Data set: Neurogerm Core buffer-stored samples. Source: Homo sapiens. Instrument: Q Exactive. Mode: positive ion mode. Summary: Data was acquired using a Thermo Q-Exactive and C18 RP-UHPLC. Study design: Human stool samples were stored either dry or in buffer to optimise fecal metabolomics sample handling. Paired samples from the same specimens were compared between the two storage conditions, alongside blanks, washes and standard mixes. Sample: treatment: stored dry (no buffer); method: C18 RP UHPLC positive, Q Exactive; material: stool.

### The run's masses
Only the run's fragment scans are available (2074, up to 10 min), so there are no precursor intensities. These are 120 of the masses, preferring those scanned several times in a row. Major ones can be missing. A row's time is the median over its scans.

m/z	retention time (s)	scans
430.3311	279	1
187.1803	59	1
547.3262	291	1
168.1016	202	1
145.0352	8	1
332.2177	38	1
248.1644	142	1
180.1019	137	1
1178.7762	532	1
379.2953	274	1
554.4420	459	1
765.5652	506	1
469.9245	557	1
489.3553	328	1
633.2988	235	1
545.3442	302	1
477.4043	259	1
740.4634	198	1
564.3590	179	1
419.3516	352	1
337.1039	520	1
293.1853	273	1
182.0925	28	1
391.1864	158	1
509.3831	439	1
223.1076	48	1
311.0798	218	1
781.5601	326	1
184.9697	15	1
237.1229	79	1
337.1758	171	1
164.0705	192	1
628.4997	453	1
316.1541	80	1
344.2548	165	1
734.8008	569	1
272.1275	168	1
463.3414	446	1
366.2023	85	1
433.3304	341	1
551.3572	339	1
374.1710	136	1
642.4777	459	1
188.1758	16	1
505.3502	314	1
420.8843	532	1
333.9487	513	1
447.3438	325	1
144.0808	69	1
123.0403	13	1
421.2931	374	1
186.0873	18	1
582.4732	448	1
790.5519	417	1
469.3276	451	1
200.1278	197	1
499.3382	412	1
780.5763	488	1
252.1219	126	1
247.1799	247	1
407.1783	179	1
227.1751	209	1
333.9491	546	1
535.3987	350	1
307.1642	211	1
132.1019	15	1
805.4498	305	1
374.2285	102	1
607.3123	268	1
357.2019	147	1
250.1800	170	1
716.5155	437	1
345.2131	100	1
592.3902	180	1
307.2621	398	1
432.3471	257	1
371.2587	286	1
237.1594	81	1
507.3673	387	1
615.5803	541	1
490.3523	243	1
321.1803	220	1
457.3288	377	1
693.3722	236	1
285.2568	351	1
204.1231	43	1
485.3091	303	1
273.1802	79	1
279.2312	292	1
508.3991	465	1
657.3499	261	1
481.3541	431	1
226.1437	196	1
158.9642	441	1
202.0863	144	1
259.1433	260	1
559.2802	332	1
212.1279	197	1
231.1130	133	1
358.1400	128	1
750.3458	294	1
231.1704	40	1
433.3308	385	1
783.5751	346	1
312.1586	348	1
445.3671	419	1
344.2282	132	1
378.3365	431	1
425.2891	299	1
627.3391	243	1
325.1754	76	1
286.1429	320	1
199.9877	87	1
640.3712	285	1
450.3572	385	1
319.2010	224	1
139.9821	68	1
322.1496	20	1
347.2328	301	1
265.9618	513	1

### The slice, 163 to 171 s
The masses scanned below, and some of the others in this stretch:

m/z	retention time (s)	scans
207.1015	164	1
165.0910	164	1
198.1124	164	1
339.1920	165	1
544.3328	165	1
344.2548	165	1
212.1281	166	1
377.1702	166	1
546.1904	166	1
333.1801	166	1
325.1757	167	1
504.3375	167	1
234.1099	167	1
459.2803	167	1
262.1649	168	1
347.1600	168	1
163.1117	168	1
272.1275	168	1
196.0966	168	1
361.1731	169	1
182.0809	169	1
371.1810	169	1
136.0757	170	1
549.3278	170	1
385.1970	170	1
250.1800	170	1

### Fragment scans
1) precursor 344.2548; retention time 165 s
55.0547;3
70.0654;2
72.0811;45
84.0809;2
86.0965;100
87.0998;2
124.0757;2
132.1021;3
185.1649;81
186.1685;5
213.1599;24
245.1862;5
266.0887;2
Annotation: Likely formula C17H33N3O4 ([M+H]+, ion C17H34N3O4+). Likely class: Polypeptides.
Fragment ions:
72.0811: C4H10N+
86.0965: C5H12N+
185.1649: C10H21N2O+
213.1599: C11H21N2O2+
245.1862: C12H25N2O3+ loss of C5H9NO
Candidates for C17H33N3O4 [M+H]+, with the chance of each:
Val-Ile-Ile, CCC(C)C(NC(=O)C(NC(=O)C(N)C(C)C)C(C)CC)C(=O)O: 6%
Val-Ile-Leu, CCC(C)C(NC(=O)C(N)C(C)C)C(=O)NC(CC(C)C)C(=O)O: 4%
Val-Leu-Ile, CCC(C)C(NC(=O)C(CC(C)C)NC(=O)C(N)C(C)C)C(=O)O: 3%
other: 87%

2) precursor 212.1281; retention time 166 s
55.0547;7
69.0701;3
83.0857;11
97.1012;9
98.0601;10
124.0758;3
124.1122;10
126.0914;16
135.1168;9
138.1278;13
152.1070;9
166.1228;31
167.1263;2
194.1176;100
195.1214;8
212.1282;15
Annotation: Likely formula C11H17NO3 ([M+H]+, ion C11H18NO3+).
Fragment ions:
55.0547: C4H7+
83.0857: C6H11+
97.1012: C7H13+
98.0601: C5H8NO+
124.1122: C8H14N+ loss of C3H4O3
126.0914: C7H12NO+ loss of C4H6O2
135.1168: C10H15+ loss of CH3NO3
138.1278: C9H16N+ loss of C2H2O3
152.1070: C9H14NO+ loss of C2H4O2
166.1228: C10H16NO+ loss of CH2O2
194.1176: C11H16NO2+ loss of H2O
212.1282: precursor

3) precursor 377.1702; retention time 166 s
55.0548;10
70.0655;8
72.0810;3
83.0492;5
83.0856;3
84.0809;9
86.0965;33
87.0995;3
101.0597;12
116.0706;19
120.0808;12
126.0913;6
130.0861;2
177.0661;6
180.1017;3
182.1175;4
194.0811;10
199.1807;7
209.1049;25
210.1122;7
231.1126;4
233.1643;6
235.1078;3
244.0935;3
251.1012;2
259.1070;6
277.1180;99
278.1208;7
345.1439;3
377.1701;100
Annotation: Tentative formulas, best first: C19H25N2O6+, score 0.80. Top candidate: [M+H]+ of C19H24N2O6. Assuming C19H25N2O6+: peaks explained: 277.1180 C14H17N2O4+, 259.1070 C14H15N2O3+, 233.1643 C14H21N2O+, 210.1122 C11H16NO3+, 194.0811 C10H12NO3+, 182.1175 C10H16NO2+, 177.0661 C9H9N2O2+, 126.0913 C7H12NO+, 120.0808 C8H10N+, 116.0706 C5H10NO2+, 101.0597 C5H9O2+, 86.0965 C5H12N+, 84.0809 C5H10N+, 83.0492 C5H7O+, 70.0655 C4H8N+, 55.0548 C4H7+. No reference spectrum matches.

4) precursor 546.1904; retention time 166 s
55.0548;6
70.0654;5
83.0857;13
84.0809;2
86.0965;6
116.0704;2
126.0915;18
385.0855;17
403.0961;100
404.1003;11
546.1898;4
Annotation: Small ions: 126.0915 C7H12NO+, 86.0965 C5H12N+, 83.0857 C6H11+, 55.0548 C4H7+. No formula scored well. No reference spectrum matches.

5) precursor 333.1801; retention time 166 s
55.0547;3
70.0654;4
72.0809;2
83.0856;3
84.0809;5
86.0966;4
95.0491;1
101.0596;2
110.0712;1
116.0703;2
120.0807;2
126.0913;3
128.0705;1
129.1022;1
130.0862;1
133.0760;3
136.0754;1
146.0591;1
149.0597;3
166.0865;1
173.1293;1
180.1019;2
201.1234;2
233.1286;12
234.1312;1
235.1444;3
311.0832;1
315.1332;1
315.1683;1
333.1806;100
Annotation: Likely formula C18H24N2O4 ([M+H]+, ion C18H25N2O4+). A better scan would help confirm this.
Fragment ions:
55.0547: C4H7+
70.0654: C4H8N+
72.0809: C4H10N+
83.0856: C6H11+
84.0809: C5H10N+
86.0966: C5H12N+
95.0491: C6H7O+
101.0596: C5H9O2+
116.0703: C5H10NO2+
120.0807: C8H10N+
126.0913: C7H12NO+
128.0705: C6H10NO2+
129.1022: C6H13N2O+
130.0862: C6H12NO2+
133.0760: C8H9N2+
136.0754: C8H10NO+
146.0591: C9H8NO+
149.0597: C9H9O2+
166.0865: C9H12NO2+
173.1293: C8H17N2O2+
180.1019: C10H14NO2+
201.1234: C9H17N2O3+
233.1286: C13H17N2O2+
235.1444: C13H19N2O2+ loss of C5H6O2
333.1806: precursor

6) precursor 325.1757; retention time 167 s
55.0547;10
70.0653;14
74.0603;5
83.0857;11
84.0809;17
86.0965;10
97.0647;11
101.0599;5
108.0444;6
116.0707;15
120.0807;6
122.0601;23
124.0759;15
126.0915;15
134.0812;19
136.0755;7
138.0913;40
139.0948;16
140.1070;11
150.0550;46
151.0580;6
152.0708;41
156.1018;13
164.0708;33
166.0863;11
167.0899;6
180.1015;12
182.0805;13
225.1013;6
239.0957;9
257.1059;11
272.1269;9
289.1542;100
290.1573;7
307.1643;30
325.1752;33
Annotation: Likely formula C16H24N2O5 ([M+H]+, ion C16H25N2O5+).
Fragment ions:
55.0547: C4H7+
70.0653: C4H8N+
74.0603: C3H8NO+
83.0857: C6H11+
84.0809: C5H10N+
86.0965: C5H12N+
97.0647: C6H9O+
101.0599: C5H9O2+
108.0444: C6H6NO+
116.0707: C5H10NO2+
120.0807: C8H10N+
122.0601: C7H8NO+
124.0759: C7H10NO+
126.0915: C7H12NO+
134.0812: C5H12NO3+
136.0755: C8H10NO+
138.0913: C8H12NO+
140.1070: C8H14NO+
150.0550: C8H8NO2+
152.0708: C8H10NO2+
156.1018: C8H14NO2+
164.0708: C9H10NO2+
166.0863: C9H12NO2+
180.1015: C10H14NO2+
182.0805: C9H12NO3+
225.1013: C14H13N2O+
257.1059: C15H15NO3+•
272.1269: C16H18NO3+ loss of 2 H2O + NH3
289.1542: C16H21N2O3+ loss of 2 H2O
307.1643: C16H23N2O4+ loss of H2O
325.1752: precursor

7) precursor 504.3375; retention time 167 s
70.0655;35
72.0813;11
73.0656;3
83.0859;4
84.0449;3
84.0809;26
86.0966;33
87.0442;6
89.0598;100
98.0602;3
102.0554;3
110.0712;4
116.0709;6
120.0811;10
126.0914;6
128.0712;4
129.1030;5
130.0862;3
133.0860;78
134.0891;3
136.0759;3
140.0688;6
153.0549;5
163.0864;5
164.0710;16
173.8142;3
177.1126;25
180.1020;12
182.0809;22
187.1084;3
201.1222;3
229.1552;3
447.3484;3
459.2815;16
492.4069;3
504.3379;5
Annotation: Tentative composition C22H50NO11+.
Fragment ions:
83.0859: C6H11+
87.0442: C4H7O2+
89.0598: C4H9O2+
133.0860: C6H13O3+
153.0549: C8H9O3+
164.0710: C9H10NO2+
177.1126: C8H17O4+
180.1020: C10H14NO2+
182.0809: C9H12NO3+
459.2815: C20H43O11+ loss of C2H7N
504.3379: precursor

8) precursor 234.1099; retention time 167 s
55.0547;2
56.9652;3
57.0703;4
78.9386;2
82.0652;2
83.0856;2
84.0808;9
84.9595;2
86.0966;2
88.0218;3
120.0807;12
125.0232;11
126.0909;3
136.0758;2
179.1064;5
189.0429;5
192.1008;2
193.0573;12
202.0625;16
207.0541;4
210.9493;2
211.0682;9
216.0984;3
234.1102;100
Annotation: Elutes with scan 2, and the two masses fit one molecule, C11H17NO3, as [M+H]+ there and [M+Na]+ here. So this ion is probably C11H17NNaO3+.

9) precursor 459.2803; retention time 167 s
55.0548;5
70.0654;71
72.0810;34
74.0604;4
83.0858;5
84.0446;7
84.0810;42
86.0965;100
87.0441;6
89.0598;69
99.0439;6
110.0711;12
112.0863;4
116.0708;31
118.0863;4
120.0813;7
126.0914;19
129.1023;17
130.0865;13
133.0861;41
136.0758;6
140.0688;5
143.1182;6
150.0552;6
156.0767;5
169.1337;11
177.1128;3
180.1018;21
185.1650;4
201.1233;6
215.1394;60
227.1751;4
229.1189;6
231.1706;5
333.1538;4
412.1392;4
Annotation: Small ions: 169.1337 C9H17N2O+, 156.0767 C6H10N3O2+, 143.1182 C7H15N2O+, 136.0758 C8H10NO+, 133.0861 C6H13O3+, 130.0865 C6H12NO2+, 129.1023 C6H13N2O+, 126.0914 C7H12NO+, 120.0813 C8H10N+, 116.0708 C5H10NO2+, 110.0711 C5H8N3+, 89.0598 C4H9O2+, 87.0441 C4H7O2+, 86.0965 C5H12N+, 84.0810 C5H10N+, 84.0446 C4H6NO+, 83.0858 C6H11+, 72.0810 C4H10N+, 70.0654 C4H8N+, 55.0548 C4H7+. Often a marker: 133.0861 (polyethylene glycol unit), 89.0598 (polyethylene glycol unit), 86.0965 (leucine or isoleucine immonium); isomers are possible. Tentative formulas, best first: C21H39N4O7+, score 0.10. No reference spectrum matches.

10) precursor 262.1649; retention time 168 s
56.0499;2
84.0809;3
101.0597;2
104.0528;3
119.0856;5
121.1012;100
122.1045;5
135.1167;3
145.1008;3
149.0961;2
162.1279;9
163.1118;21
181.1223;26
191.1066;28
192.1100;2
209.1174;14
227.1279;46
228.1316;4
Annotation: Likely formula C12H20O5 ([M+NH4]+, ion C12H24NO5+).
Fragment ions:
119.0856: C9H11+
121.1012: C9H13+
162.1279: C11H16N+
163.1118: C11H15O+
181.1223: C11H17O2+
191.1066: C12H15O2+
209.1174: C12H17O3+ loss of 2 H2O + NH3
227.1279: C12H19O4+ loss of H2O + NH3

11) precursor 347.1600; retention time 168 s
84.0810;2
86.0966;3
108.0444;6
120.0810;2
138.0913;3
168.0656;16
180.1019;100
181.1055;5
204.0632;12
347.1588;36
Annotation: Tentative composition C18H23N2O5+. A better scan would help confirm this.
Fragment ions:
108.0444: C6H6NO+
168.0656: C8H10NO3+
180.1019: C10H14NO2+
347.1588: precursor

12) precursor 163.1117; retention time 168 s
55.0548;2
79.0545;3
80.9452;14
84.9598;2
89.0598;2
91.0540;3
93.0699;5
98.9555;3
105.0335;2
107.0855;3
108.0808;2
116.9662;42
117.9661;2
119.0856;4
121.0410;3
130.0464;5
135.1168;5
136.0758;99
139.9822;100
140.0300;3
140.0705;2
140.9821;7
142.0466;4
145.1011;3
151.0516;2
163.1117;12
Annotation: Tentative composition C11H15O+. A better scan would help confirm this. Much of the strong signal is not assigned to this ion.

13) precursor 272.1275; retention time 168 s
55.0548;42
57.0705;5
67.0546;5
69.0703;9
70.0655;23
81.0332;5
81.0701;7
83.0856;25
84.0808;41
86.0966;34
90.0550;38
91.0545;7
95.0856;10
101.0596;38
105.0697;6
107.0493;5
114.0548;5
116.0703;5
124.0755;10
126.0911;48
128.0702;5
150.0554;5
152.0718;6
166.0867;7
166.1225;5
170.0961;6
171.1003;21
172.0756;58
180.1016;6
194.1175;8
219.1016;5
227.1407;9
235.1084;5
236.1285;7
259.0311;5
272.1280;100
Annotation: Tentative composition C16H18NO3+.
Fragment ions:
55.0548: C4H7+
57.0705: C4H9+
67.0546: C5H7+
69.0703: C5H9+
70.0655: C4H8N+
81.0332: C5H5O+
81.0701: C6H9+
83.0856: C6H11+
84.0808: C5H10N+
86.0966: C5H12N+
90.0550: C3H8NO2+
91.0545: C7H7+
95.0856: C7H11+
101.0596: C5H9O2+
105.0697: C8H9+
107.0493: C7H7O+
114.0548: C5H8NO2+
116.0703: C5H10NO2+
124.0755: C7H10NO+
126.0911: C7H12NO+
128.0702: C6H10NO2+
150.0554: C8H8NO2+
166.0867: C9H12NO2+
170.0961: C12H12N+
172.0756: C11H10NO+
180.1016: C10H14NO2+ loss of C6H4O
219.1016: C13H15O3+ loss of C3H3N
272.1280: precursor

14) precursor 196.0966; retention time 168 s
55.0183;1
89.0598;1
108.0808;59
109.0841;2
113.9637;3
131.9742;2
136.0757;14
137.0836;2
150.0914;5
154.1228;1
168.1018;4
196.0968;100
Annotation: Composition C10H14NO3+; not identified further.
Fragment ions:
108.0808: C7H10N+ loss of C3H4O3
136.0757: C8H10NO+ loss of C2H4O2
150.0914: C9H12NO+ loss of CH2O2
168.1018: C9H14NO2+ loss of CO
196.0968: precursor

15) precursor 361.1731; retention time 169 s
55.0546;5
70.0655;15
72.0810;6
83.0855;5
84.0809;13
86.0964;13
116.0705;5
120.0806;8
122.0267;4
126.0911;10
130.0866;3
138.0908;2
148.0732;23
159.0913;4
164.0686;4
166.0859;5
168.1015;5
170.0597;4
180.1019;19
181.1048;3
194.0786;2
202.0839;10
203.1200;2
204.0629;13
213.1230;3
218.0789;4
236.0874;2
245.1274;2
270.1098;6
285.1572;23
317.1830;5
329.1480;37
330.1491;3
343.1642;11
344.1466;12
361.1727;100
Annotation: Tentative composition C17H26N2NaO5+.
Fragment ions:
55.0546: C4H7+
70.0655: C4H8N+
72.0810: C4H10N+
83.0855: C6H11+
84.0809: C5H10N+
86.0964: C5H12N+
116.0705: C5H10NO2+
120.0806: C8H10N+
126.0911: C7H12NO+
130.0866: C6H12NO2+
138.0908: C8H12NO+
148.0732: C7H11NNaO+
159.0913: C10H11N2+
164.0686: C7H11NNaO2+
166.0859: C9H12NO2+
168.1015: C9H14NO2+
170.0597: C11H8NO+
180.1019: C10H14NO2+
194.0786: C8H13NNaO3+
202.0839: C10H13NNaO2+
204.0629: C9H11NNaO3+
213.1230: C10H17N2O3+
218.0789: C10H13NNaO3+
270.1098: C14H17NNaO3+ loss of C3H9NO2
285.1572: C15H22N2NaO2+ loss of C2H4O3
317.1830: C16H26N2NaO3+ loss of CO2
329.1480: C16H22N2NaO4+ loss of CH4O
343.1642: C17H24N2NaO4+ loss of H2O
344.1466: C17H23NNaO5+ loss of NH3
361.1727: precursor

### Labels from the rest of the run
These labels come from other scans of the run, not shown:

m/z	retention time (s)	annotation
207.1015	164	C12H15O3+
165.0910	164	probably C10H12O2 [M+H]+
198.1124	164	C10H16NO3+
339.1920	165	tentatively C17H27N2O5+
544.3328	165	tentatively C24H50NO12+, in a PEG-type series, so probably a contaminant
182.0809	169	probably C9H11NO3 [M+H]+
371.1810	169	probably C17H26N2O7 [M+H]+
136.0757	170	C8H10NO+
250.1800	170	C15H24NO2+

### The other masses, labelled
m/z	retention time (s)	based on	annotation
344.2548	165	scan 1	probably C17H33N3O4 [M+H]+
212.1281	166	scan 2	probably C11H17NO3 [M+H]+
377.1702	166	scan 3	unassigned
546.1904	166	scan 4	unassigned
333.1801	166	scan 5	probably C18H24N2O4 [M+H]+
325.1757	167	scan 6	probably C16H24N2O5 [M+H]+
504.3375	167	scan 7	tentatively C22H50NO11+
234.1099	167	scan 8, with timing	probably [M+Na]+ of the molecule that gives 212.1281 (C11H17NO3)
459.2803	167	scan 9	unassigned
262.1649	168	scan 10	probably C12H20O5 [M+NH4]+
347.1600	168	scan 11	tentatively C18H23N2O5+
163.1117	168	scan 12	tentatively C11H15O+ (the spectrum may be mixed)
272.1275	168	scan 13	tentatively C16H18NO3+
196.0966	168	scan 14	C10H14NO3+
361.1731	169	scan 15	tentatively C17H26N2NaO5+
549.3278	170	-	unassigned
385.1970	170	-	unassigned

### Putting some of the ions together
- At 166 s, 2 masses probably come from one molecule, C11H17NO3: 212.1281 [M+H]+ and 234.1099 [M+Na]+.